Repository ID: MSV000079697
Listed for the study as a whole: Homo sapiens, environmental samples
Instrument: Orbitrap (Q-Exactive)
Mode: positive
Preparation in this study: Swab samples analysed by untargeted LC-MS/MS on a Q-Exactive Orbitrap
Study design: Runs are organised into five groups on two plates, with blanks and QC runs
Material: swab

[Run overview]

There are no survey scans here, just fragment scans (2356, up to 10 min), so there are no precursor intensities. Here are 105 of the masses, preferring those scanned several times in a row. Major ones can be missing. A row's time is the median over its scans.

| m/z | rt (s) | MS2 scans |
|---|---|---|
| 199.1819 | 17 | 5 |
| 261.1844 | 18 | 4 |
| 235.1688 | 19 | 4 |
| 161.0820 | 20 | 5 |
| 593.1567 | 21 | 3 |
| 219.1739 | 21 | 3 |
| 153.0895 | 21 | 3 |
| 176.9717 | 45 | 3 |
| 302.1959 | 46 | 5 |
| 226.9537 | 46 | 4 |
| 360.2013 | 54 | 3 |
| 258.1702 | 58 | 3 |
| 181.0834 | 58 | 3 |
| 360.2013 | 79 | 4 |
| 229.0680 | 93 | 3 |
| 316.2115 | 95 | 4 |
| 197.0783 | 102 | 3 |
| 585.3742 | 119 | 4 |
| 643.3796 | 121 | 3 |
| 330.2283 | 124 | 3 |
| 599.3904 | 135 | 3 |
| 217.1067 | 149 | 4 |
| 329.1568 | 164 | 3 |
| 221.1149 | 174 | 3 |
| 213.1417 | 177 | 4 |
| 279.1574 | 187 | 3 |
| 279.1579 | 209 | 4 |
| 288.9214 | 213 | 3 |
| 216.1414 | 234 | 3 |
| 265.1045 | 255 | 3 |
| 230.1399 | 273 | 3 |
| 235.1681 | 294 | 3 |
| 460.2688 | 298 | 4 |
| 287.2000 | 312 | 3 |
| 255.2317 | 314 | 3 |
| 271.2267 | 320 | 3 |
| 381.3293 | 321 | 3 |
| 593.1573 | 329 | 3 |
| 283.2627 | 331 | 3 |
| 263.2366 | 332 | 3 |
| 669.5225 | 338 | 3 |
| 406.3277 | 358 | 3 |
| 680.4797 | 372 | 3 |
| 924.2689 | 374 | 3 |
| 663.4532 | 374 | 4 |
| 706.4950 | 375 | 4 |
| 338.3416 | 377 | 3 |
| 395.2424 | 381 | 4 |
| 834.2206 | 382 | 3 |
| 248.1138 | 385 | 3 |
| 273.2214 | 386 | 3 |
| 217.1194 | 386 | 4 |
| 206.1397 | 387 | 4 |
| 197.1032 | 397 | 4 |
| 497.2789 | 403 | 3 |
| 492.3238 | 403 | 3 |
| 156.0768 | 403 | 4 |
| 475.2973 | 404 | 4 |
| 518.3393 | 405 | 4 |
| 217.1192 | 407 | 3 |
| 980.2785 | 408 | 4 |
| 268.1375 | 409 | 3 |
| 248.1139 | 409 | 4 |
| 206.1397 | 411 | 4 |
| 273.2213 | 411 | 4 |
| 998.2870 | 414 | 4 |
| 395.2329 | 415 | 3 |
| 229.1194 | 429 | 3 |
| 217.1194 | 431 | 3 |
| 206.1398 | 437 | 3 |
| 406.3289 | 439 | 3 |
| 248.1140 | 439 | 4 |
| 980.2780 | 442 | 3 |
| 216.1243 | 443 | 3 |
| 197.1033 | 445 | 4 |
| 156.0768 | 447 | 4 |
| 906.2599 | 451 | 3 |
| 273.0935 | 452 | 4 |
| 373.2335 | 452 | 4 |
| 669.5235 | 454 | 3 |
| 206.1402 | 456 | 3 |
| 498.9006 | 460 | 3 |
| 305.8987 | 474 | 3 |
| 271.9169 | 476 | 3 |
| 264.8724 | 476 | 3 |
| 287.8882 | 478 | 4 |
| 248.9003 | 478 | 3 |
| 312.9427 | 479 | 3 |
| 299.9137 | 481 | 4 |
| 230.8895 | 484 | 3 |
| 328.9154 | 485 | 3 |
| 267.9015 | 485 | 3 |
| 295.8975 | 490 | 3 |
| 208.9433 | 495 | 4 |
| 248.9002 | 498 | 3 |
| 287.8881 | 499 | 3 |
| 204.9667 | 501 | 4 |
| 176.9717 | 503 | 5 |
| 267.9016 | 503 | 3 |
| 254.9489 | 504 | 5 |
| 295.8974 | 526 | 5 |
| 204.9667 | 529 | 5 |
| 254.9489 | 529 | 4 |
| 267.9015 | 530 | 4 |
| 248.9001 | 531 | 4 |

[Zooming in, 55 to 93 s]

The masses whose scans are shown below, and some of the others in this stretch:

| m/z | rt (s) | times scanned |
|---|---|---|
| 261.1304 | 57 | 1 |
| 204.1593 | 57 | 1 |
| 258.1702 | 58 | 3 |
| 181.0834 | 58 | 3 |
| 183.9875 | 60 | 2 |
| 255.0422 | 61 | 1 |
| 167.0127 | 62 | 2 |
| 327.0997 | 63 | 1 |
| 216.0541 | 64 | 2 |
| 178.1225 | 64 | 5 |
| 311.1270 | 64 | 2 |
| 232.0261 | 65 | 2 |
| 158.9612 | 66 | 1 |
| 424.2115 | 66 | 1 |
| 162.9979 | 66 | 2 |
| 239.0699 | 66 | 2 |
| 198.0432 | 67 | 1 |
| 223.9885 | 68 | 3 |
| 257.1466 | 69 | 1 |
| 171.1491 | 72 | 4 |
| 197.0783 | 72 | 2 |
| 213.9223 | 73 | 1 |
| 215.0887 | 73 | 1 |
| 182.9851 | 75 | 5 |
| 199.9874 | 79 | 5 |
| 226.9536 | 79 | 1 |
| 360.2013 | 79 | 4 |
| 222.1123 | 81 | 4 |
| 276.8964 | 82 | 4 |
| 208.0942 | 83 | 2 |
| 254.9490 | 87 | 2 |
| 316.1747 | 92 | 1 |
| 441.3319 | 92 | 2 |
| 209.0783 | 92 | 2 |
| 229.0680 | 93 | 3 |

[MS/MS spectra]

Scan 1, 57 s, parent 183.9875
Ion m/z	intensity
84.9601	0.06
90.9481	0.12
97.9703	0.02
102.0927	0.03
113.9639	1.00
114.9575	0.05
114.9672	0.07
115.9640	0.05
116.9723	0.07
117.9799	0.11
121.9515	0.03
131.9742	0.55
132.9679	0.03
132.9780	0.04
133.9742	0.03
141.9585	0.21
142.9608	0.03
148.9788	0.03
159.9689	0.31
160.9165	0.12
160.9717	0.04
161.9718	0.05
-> Reads as inorganic or metal-containing ion.

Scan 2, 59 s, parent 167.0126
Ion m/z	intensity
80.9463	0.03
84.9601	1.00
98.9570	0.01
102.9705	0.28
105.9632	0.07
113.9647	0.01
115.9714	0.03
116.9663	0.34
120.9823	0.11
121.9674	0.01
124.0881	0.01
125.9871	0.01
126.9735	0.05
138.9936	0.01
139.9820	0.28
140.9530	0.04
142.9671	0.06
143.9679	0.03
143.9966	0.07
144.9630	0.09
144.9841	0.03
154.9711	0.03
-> Reads as inorganic or metal-containing ion.

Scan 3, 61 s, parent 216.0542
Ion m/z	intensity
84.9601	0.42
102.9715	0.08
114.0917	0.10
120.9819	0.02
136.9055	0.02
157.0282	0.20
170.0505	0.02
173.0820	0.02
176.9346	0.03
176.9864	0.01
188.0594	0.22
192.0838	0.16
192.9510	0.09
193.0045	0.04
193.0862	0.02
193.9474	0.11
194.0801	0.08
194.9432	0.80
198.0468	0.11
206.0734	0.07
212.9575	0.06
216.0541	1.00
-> Precursor loses CO to 188.0594. No confident formula. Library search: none.

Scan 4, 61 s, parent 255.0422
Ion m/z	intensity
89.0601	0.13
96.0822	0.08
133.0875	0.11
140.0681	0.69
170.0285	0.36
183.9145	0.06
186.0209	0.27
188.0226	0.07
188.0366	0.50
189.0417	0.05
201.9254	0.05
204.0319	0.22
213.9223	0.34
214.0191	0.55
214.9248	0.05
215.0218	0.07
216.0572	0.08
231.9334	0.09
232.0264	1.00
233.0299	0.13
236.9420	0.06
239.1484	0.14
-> Probably not a sample metabolite as such: iron adduct ion, FeC10H14N3Na+.

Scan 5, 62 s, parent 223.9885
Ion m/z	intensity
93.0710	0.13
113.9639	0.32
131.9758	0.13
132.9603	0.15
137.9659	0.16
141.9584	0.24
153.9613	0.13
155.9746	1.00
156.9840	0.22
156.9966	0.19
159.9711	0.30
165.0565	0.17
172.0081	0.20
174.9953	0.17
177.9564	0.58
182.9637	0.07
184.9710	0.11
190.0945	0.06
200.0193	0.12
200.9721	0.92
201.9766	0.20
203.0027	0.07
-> Reads as inorganic or metal-containing ion.

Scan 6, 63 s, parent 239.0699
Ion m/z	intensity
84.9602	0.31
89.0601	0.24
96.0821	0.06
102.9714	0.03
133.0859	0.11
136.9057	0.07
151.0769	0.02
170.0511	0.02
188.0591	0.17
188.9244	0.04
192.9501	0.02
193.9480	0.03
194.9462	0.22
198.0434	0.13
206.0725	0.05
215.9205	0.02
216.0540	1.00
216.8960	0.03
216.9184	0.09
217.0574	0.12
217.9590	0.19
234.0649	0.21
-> Probably not a sample metabolite as such: calcium adduct ion, CaC9H15N2O3+.

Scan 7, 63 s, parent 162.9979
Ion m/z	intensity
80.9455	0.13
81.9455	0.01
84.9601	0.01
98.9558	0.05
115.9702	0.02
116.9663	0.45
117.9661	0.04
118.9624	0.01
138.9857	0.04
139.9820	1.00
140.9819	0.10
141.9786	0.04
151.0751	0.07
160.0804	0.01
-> Reads as inorganic or metal-containing ion.

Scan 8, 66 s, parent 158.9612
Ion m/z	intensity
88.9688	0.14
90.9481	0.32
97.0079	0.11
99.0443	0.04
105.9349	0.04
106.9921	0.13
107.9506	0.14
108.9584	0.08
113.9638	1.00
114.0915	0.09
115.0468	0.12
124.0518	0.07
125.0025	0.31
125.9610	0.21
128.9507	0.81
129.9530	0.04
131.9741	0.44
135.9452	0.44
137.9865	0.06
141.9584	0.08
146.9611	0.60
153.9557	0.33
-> Reads as inorganic or metal-containing ion.

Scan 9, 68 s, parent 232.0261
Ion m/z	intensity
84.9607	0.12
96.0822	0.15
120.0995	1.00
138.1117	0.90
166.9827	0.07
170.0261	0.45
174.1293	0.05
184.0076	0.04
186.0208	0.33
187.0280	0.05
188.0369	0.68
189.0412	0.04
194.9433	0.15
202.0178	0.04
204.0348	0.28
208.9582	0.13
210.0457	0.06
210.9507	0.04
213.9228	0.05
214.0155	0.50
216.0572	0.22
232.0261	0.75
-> Precursor loses H2O to 214.0155, CO2 to 188.0369, CH2O2 to 186.0208. No confident formula. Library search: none.

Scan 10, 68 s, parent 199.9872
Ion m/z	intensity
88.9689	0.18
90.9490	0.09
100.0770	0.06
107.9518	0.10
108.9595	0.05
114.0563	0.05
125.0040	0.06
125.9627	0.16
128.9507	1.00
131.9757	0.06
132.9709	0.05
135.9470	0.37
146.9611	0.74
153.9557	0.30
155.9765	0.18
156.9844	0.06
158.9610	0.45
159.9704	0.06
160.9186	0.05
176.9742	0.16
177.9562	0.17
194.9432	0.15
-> Reads as inorganic or metal-containing ion.

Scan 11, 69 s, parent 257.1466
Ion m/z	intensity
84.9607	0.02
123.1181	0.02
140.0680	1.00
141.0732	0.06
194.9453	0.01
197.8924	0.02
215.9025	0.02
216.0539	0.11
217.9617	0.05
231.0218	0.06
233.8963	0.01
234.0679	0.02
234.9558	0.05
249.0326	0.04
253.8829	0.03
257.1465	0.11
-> The ion is C10H22N2NaO4+. A better scan would help confirm this.
Assigned peaks:
257.1465 C10H22N2NaO4+ precursor
140.0680 C5H11NNaO2+

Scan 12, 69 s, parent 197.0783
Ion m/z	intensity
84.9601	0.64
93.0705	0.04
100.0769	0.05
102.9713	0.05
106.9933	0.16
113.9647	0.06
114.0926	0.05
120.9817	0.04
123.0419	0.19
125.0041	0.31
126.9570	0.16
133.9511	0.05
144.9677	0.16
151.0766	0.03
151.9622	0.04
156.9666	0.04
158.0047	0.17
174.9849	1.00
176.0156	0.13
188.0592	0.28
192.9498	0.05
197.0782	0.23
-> Best ion formula, uncertain: C8H14NaO4+. A better scan would help confirm this. Some main peaks are unassigned, so the spectrum may be mixed.

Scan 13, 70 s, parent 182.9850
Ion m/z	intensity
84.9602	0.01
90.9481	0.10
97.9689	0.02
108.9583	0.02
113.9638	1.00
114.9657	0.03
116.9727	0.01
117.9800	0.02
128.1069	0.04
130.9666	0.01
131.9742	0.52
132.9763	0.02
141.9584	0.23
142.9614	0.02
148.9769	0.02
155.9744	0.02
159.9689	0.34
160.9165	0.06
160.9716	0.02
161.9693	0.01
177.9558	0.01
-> Reads as inorganic or metal-containing ion.

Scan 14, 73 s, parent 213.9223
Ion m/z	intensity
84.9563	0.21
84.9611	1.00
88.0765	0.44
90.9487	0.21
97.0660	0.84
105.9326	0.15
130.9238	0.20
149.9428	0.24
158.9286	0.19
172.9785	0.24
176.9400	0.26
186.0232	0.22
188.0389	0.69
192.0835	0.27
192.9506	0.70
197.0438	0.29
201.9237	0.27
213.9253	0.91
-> Reads as inorganic or metal-containing ion. A better scan would help confirm this.

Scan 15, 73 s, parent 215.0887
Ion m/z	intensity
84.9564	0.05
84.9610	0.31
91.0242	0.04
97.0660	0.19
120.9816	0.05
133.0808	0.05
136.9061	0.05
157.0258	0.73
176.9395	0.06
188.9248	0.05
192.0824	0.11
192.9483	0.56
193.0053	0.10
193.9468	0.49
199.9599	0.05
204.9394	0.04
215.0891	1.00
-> Best ion formula, uncertain: C8H16NaO5+. Another ion of the same compound would help confirm this. Some main peaks are unassigned, so the spectrum may be mixed.

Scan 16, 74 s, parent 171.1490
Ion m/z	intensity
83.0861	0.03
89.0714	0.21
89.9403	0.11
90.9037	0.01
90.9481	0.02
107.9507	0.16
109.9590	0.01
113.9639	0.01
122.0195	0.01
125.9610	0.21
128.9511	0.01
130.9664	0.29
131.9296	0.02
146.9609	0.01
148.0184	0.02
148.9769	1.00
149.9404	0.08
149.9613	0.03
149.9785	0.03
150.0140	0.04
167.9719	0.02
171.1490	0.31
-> Best ion formula, uncertain: C9H19N2O+. A better scan would help confirm this. Some main peaks are unassigned, so the spectrum may be mixed.

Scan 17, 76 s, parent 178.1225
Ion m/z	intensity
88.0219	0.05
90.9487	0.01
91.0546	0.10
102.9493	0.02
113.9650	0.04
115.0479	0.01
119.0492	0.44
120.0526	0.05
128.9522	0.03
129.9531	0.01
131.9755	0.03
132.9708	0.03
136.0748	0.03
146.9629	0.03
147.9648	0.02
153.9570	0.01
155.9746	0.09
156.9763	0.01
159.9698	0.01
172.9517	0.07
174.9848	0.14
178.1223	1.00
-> Best ion formula, uncertain: C11H16NO+.
Assigned peaks:
178.1223 C11H16NO+ precursor
119.0492 C8H7O+ (C3H9N lost)
91.0546 C7H7+ (C4H9NO lost)

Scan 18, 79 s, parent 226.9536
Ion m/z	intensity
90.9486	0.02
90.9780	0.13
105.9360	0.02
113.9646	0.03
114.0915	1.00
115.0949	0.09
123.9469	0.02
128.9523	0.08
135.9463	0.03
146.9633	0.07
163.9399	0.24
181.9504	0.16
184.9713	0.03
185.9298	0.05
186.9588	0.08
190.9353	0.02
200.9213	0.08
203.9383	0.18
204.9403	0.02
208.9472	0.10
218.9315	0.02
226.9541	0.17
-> Reads as salt cluster ion.

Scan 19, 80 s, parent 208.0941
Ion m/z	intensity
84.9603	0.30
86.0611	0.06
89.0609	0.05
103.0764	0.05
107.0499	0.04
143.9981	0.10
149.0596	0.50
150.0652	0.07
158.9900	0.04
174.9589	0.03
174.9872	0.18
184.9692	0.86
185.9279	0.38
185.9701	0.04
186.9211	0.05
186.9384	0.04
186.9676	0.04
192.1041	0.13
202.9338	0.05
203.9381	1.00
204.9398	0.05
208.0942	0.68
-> The ion is C9H15NNaO3+. Another ion of the same compound would help confirm this. Some main peaks are unassigned, so the spectrum may be mixed.

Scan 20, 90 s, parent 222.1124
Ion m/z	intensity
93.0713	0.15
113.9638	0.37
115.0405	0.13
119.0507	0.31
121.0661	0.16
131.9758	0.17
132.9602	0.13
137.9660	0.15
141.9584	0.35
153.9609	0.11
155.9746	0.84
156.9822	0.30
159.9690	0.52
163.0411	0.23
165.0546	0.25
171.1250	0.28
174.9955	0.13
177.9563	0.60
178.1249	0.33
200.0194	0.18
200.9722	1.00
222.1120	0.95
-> The ion is C12H16NO3+. A better scan would help confirm this. Some main peaks are unassigned, so the spectrum may be mixed.

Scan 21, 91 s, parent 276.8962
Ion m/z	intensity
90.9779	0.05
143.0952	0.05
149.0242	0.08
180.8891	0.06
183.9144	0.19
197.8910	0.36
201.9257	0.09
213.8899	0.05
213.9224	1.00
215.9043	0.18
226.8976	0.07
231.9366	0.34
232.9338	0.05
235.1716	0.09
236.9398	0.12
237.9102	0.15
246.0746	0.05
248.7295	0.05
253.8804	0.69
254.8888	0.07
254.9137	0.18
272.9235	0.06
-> Reads as inorganic or metal-containing ion.

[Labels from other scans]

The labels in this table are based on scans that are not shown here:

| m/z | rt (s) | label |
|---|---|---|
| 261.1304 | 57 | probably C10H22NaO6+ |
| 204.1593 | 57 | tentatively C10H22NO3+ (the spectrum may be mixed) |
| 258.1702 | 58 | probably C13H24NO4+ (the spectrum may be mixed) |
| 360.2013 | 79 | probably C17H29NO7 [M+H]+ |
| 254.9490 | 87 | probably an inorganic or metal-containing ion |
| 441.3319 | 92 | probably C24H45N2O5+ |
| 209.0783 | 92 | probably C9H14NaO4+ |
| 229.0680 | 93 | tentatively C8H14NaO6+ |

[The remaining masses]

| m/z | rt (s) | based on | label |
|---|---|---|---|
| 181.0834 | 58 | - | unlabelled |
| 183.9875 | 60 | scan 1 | probably an inorganic or metal-containing ion |
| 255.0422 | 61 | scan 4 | probably an iron adduct ion |
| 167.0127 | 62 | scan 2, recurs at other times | probably an inorganic or metal-containing ion (perhaps background, or a peak's tail) |
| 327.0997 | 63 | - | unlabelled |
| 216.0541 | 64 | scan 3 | unlabelled |
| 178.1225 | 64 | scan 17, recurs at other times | tentatively C11H16NO+ (perhaps background, or a peak's tail) |
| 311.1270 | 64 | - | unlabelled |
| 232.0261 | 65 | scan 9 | unlabelled |
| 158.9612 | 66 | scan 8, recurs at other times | probably an inorganic or metal-containing ion (perhaps background, or a peak's tail) |
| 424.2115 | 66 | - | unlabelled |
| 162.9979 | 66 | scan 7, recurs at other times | probably an inorganic or metal-containing ion (perhaps background, or a peak's tail) |
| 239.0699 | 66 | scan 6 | probably a calcium adduct ion |
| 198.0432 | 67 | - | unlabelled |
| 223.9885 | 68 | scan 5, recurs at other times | probably an inorganic or metal-containing ion (perhaps background, or a peak's tail) |
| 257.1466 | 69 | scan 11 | probably C10H22N2NaO4+ |
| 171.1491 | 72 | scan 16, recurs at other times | tentatively C9H19N2O+ (the spectrum may be mixed) (perhaps background, or a peak's tail) |
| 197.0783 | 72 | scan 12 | tentatively C8H14NaO4+ (the spectrum may be mixed) |
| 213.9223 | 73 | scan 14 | probably an inorganic or metal-containing ion |
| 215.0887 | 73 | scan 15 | tentatively C8H16NaO5+ (the spectrum may be mixed) |
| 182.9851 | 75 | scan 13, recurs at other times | probably an inorganic or metal-containing ion (perhaps background, or a peak's tail) |
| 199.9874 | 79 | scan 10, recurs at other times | probably an inorganic or metal-containing ion (perhaps background, or a peak's tail) |
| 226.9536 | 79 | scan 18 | probably a salt cluster ion |
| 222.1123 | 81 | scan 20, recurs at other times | probably C12H16NO3+ (the spectrum may be mixed) (perhaps background, or a peak's tail) |
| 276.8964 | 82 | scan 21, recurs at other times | probably an inorganic or metal-containing ion (perhaps background, or a peak's tail) |
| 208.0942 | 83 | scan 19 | probably C9H15NNaO3+ (the spectrum may be mixed) |
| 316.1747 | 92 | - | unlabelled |